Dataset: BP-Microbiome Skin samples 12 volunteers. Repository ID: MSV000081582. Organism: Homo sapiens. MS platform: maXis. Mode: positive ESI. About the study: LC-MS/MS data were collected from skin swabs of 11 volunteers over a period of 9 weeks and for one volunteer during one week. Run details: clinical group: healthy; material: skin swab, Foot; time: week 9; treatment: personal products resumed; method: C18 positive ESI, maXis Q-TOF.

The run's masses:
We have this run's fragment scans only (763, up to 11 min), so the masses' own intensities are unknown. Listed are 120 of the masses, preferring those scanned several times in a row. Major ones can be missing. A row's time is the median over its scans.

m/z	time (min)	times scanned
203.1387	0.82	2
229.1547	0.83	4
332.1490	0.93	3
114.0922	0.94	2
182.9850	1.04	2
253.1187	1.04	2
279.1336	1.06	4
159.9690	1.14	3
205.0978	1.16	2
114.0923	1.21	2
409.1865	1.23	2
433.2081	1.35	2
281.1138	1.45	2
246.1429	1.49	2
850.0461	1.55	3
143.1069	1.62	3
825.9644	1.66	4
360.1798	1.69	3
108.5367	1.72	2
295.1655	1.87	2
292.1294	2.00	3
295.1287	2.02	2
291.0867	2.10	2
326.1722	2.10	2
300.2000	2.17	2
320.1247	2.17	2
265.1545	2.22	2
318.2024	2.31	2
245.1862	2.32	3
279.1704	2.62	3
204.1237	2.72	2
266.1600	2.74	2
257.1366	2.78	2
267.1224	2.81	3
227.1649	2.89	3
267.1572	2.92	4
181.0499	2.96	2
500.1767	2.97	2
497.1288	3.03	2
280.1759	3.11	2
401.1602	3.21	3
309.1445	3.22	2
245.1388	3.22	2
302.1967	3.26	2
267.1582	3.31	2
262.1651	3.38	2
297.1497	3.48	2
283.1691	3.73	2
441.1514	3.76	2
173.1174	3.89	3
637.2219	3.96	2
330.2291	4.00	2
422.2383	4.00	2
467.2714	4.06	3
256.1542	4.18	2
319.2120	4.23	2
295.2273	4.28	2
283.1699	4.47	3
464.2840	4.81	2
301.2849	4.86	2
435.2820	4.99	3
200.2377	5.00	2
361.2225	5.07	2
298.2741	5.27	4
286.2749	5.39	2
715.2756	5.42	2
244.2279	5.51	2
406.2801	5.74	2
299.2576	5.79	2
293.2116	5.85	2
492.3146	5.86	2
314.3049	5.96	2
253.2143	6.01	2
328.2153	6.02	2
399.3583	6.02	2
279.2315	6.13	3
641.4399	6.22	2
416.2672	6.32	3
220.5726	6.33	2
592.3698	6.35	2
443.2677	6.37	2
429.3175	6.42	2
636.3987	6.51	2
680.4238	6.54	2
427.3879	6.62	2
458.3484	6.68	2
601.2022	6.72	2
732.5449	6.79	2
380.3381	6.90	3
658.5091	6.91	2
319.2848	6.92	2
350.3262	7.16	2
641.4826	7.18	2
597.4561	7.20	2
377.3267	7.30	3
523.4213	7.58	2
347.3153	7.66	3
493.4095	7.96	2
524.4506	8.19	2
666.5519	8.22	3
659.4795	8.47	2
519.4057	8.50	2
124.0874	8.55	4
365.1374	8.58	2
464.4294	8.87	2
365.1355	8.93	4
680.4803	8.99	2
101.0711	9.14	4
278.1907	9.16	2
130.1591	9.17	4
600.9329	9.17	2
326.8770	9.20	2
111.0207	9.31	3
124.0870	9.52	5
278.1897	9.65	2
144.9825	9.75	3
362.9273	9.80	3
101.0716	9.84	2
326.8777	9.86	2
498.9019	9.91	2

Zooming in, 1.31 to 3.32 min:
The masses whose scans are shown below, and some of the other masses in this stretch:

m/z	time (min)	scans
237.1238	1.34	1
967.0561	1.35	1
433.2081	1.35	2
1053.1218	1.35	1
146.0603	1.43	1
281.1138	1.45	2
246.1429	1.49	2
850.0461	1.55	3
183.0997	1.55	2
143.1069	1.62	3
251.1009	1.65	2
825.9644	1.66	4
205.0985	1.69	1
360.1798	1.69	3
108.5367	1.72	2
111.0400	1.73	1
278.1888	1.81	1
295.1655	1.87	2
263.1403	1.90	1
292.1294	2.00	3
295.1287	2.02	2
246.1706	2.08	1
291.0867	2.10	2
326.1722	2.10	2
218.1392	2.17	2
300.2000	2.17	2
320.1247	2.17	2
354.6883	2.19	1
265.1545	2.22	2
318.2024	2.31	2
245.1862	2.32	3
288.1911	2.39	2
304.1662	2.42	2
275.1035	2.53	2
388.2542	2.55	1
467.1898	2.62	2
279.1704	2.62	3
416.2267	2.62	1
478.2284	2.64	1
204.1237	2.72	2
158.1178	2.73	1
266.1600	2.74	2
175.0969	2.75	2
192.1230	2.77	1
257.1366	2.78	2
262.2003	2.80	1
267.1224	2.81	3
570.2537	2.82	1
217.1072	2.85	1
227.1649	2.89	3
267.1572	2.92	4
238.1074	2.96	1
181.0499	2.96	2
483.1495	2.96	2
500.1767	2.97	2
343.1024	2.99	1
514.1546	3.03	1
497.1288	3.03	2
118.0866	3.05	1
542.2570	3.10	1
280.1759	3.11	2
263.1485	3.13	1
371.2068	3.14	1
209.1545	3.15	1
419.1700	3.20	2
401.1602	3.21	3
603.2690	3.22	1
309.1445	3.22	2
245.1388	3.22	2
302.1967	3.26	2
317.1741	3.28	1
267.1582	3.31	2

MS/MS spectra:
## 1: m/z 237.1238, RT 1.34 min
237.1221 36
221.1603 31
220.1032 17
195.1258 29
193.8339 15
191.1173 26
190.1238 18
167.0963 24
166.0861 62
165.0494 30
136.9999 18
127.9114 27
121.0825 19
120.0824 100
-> The ion is C12H17N2O3+. Much of the strong signal is not assigned to this ion.

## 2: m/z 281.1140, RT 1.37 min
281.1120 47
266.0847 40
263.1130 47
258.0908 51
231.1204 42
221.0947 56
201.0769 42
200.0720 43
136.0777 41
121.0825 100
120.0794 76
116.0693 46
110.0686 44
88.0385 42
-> Tentative composition C13H17N2O5+.

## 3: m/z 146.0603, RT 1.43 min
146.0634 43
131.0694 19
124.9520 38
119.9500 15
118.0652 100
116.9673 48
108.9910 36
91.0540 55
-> The ion is C9H8NO+.

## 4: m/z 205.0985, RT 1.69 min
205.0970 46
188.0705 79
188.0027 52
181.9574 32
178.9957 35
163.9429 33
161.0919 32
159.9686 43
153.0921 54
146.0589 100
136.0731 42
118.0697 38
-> Ion C11H13N2O2+, likely [M+H]+ of C11H12N2O2; structure open.

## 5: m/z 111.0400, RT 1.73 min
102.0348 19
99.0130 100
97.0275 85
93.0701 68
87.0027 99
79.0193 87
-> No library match. No formula scored well.

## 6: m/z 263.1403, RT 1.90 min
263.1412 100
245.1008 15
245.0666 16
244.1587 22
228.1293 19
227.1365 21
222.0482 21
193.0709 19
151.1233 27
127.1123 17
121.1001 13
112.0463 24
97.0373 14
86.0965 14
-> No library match. No formula scored well. Small ions: 151.1233 C9H15N2+, 86.0965 C5H12N+.

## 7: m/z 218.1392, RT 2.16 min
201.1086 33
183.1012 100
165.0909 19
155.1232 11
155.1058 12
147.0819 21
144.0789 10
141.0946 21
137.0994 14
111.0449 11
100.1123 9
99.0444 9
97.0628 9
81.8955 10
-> Ion C10H20NO4+, likely [M+NH4]+ of C10H16O4; structure open.
Ranked candidates for C10H16O4 [M+NH4]+: 6,9-dioxo-decanoic acid, CC(=O)CCC(=O)CCCCC(=O)O: 31%; 2-[1-(carboxymethyl)cyclohexyl]acetic acid, O=C(O)CC1(CC(=O)O)CCCCC1: 5%; something else: 64%
Fragment ions: m/z 99.0444 C5H7O2+ (loss of C5H13NO2); m/z 111.0449 C6H7O2+; m/z 155.1058 C9H15O2+ (loss of CH5NO2); m/z 165.0909 C10H13O2+ (loss of 2 H2O + NH3); m/z 183.1012 C10H15O3+ (loss of H2O + NH3)

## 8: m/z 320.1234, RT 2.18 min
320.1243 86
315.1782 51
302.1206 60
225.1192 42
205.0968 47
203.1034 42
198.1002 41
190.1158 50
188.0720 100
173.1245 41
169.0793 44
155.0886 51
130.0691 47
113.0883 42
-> Tentative composition C15H18N3O5+. This scan alone may not settle the call.

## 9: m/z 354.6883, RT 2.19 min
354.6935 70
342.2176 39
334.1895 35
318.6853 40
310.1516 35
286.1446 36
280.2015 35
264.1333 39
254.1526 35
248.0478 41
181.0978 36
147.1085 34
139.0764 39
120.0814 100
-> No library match. No formula scored well. Small ions: 120.0814 C8H10N+.

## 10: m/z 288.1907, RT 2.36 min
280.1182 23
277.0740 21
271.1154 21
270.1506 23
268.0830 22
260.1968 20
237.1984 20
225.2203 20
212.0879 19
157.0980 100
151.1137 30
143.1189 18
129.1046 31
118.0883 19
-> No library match. No formula scored well. Neutral losses: CO to 260.1968. Small ions: 143.1189 C7H15N2O+.

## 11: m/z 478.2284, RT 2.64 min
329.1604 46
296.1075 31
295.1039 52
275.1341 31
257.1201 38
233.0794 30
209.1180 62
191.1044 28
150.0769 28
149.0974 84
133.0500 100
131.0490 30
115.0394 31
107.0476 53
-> The ion is C21H36NO11+.
Fragment ions: m/z 107.0476 C7H7O+; m/z 115.0394 C5H7O3+; m/z 131.0490 C9H7O+; m/z 133.0500 C5H9O4+; m/z 149.0974 C10H13O+; m/z 150.0769 C5H12NO4+; m/z 209.1180 C12H17O3+; m/z 233.0794 C13H13O4+; m/z 295.1039 C11H19O9+ (loss of C10H17NO2); m/z 329.1604 C16H25O7+ (loss of C5H11NO4)

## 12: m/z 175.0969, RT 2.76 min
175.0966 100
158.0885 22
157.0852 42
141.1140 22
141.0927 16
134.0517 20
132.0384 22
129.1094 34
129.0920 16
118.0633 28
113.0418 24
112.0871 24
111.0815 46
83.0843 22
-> Ion C8H15O4+, likely [M+H]+ of C8H14O4; structure open.
Fragment ions: m/z 83.0843 C6H11+ (loss of C2H4O4); m/z 111.0815 C7H11O+ (loss of CH2O2 + H2O); m/z 129.0920 C7H13O2+ (loss of CH2O2); m/z 157.0852 C8H13O3+ (loss of H2O); m/z 175.0966 C8H15O4+ precursor

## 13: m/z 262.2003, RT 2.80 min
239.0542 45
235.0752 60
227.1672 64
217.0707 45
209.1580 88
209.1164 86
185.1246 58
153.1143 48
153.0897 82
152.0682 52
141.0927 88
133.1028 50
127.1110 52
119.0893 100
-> Tentative composition C13H28NO4+. This scan alone may not settle the call. Much of the strong signal is not assigned to this ion.

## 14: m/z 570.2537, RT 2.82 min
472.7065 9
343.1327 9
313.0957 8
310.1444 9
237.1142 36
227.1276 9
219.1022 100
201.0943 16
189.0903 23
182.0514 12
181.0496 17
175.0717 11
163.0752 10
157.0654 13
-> The ion is C27H40NO12+.
Fragment ions: m/z 157.0654 C11H9O+; m/z 163.0752 C10H11O2+; m/z 181.0496 C9H9O4+; m/z 189.0903 C12H13O2+; m/z 219.1022 C13H15O3+; m/z 227.1276 C12H19O4+; m/z 310.1444 C19H20NO3+

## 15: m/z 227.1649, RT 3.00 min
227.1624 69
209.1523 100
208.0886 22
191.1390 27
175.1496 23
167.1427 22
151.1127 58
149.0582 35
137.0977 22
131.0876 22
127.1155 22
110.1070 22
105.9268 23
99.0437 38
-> The ion is C13H23O3+. Much of the strong signal is not assigned to this ion.

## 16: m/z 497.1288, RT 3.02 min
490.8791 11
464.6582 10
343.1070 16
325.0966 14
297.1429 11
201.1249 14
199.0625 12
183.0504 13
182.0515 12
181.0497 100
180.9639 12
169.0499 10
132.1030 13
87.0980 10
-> Tentative composition C22H25O13+. This scan alone may not settle the call.

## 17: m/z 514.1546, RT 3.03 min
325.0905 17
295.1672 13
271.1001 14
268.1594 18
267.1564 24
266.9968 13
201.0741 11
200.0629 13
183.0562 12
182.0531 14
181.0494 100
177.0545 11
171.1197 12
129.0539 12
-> Tentative composition C22H28NO13+.
Fragment ions: m/z 129.0539 C6H9O3+; m/z 177.0545 C10H9O3+; m/z 181.0494 C9H9O4+; m/z 201.0741 C9H13O5+; m/z 266.9968 C7H7O11+; m/z 267.1564 C15H23O4+; m/z 271.1001 C9H19O9+; m/z 295.1672 C20H23O2+; m/z 325.0905 C15H17O8+ (loss of C7H11NO5)

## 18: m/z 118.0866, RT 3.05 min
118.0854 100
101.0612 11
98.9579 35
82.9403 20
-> Tentative composition C5H12NO2+.

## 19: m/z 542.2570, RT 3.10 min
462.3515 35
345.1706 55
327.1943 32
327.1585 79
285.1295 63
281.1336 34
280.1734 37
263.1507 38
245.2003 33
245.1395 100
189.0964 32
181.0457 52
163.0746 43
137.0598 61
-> The ion is C26H40NO11+. This scan alone may not settle the call.
Fragment ions: m/z 137.0598 C8H9O2+; m/z 163.0746 C10H11O2+; m/z 245.1395 C12H21O5+; m/z 280.1734 C12H26NO6+; m/z 281.1336 C22H17+; m/z 285.1295 C21H17O+; m/z 327.1943 C21H27O3+; m/z 345.1706 C20H25O5+ (loss of C6H15NO6)

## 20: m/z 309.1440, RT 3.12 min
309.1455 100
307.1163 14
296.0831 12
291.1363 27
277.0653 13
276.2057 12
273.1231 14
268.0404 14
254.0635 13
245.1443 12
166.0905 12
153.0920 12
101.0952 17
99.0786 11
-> Tentative composition C15H21N2O5+. This scan alone may not settle the call.

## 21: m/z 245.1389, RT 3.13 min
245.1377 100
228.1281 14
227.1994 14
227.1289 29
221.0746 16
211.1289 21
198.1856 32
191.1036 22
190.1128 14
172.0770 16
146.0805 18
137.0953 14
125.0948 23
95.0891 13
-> Tentative composition C12H21O5+. Much of the strong signal is not assigned to this ion.

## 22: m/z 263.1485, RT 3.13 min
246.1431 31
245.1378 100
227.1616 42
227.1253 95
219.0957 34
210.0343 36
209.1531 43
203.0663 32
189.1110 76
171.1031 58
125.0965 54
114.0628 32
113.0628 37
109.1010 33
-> Tentative composition C12H23O6+. Much of the strong signal is not assigned to this ion.

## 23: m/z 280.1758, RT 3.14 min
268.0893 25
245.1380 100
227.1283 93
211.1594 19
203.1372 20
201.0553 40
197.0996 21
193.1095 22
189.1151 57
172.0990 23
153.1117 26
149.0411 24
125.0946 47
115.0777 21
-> Tentative composition C12H26NO6+. This scan alone may not settle the call.

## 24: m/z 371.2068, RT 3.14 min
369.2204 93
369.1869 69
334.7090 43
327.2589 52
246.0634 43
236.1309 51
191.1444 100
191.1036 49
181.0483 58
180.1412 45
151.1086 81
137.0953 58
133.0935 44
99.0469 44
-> The ion is C19H31O7+. This scan alone may not settle the call. Much of the strong signal is not assigned to this ion.

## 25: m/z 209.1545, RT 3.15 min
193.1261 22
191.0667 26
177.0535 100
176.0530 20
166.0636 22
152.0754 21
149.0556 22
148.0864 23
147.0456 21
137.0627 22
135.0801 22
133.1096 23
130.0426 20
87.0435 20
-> Tentative composition C13H21O2+. This scan alone may not settle the call. Much of the strong signal is not assigned to this ion.

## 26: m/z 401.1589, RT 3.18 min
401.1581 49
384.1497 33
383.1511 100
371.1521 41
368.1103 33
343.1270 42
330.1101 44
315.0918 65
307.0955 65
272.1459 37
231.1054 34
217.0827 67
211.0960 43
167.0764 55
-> Tentative composition C22H25O7+. This scan alone may not settle the call. Much of the strong signal is not assigned to this ion.

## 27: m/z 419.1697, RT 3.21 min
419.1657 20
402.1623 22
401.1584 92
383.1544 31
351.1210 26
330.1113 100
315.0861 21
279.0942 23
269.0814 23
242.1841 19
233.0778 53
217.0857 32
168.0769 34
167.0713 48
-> Tentative composition C22H27O8+.
Ranked candidates for C22H26O8 [M+H]+: syringaresinol, COc1cc(C2OCC3C(c4cc(OC)c(O)c(OC)c4)OCC23)cc(OC)c1O: 25%; COc1cc(C2c3cc(OC)c(O)c(OC)c3C(O)C3(C)OC23C)cc(OC)c1O: 4%; something else: 71%
Fragment ions: m/z 167.0713 C9H11O3+; m/z 217.0857 C13H13O3+; m/z 269.0814 C16H13O4+ (loss of C6H14O4); m/z 315.0861 C17H15O6+ (loss of C5H12O2); m/z 351.1210 C21H19O5+; m/z 401.1584 C22H25O7+ (loss of H2O); m/z 419.1657 C22H27O8+ precursor

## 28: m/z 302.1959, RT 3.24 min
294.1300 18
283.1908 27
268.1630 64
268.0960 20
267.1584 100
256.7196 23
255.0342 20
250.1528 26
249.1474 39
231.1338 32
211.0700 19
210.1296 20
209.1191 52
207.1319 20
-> Tentative composition C15H28NO5+. Much of the strong signal is not assigned to this ion.

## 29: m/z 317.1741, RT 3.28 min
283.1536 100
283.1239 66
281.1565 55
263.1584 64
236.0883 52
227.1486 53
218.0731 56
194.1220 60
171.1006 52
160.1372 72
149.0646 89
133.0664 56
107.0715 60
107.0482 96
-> Tentative composition C19H25O4+. Much of the strong signal is not assigned to this ion.

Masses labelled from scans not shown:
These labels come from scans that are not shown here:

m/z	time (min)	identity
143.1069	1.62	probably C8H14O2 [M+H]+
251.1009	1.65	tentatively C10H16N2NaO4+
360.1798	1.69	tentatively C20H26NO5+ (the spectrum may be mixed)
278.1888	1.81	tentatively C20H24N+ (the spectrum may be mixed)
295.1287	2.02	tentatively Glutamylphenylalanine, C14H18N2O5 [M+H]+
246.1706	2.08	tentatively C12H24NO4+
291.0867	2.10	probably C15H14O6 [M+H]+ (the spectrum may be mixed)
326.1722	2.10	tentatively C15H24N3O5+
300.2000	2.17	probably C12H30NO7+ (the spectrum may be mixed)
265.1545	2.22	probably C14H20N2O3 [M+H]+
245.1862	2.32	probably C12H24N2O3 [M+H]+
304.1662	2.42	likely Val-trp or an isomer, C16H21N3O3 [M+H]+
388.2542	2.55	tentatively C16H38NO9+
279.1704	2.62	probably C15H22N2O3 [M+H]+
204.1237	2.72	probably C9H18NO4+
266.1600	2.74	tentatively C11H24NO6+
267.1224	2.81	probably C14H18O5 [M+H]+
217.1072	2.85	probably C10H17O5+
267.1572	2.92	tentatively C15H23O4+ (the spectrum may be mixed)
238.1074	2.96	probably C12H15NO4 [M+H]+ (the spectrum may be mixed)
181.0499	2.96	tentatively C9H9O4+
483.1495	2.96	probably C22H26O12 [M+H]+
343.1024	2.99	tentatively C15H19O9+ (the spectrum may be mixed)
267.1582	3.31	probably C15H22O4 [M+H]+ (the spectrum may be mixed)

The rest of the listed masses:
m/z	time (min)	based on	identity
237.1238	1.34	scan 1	probably C12H17N2O3+ (the spectrum may be mixed)
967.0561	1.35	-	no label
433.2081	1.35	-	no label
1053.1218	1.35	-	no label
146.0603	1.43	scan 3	probably C9H8NO+
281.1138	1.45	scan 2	tentatively C13H17N2O5+
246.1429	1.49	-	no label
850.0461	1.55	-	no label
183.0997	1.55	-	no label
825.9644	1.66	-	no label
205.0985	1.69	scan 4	probably C11H12N2O2 [M+H]+
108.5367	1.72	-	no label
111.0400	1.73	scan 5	no label
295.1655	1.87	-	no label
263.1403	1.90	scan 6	no label
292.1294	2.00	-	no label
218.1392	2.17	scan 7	probably C10H16O4 [M+NH4]+
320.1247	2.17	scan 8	tentatively C15H18N3O5+
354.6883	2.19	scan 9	no label
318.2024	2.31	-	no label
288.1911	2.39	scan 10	no label
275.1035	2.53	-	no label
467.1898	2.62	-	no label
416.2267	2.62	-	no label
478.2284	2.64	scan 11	C21H36NO11+
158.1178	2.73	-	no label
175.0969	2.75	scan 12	probably C8H14O4 [M+H]+
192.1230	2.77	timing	probably [M+NH4]+ of the molecule that gives 175.0969 (C8H14O4)
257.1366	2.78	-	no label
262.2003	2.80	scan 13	tentatively C13H28NO4+ (the spectrum may be mixed)
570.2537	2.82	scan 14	C27H40NO12+
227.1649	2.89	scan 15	probably C13H23O3+ (the spectrum may be mixed)
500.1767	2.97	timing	probably [M+NH4]+ of the molecule that gives 483.1495 (C22H26O12)
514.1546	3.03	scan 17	tentatively C22H28NO13+
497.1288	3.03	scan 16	tentatively C22H25O13+
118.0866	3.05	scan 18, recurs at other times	tentatively C5H12NO2+ (perhaps background, or a peak's tail)
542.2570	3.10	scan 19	probably C26H40NO11+
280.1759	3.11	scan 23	tentatively C12H26NO6+
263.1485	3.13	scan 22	tentatively C12H23O6+ (the spectrum may be mixed)
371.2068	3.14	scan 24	probably C19H31O7+ (the spectrum may be mixed)
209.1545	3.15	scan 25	tentatively C13H21O2+ (the spectrum may be mixed)
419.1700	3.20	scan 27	tentatively C22H27O8+
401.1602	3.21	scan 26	tentatively C22H25O7+ (the spectrum may be mixed)
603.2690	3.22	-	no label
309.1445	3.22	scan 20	tentatively C15H21N2O5+
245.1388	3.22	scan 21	tentatively C12H21O5+ (the spectrum may be mixed)
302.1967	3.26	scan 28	tentatively C15H28NO5+ (the spectrum may be mixed)
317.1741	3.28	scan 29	tentatively C19H25O4+ (the spectrum may be mixed)

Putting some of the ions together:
- At 2.75 min, 2 masses probably come from one molecule, C8H14O4: 175.0969 [M+H]+ and 192.1230 [M+NH4]+.
- At 2.96 min, 2 masses probably come from one molecule, C22H26O12: 483.1495 [M+H]+ and 500.1767 [M+NH4]+.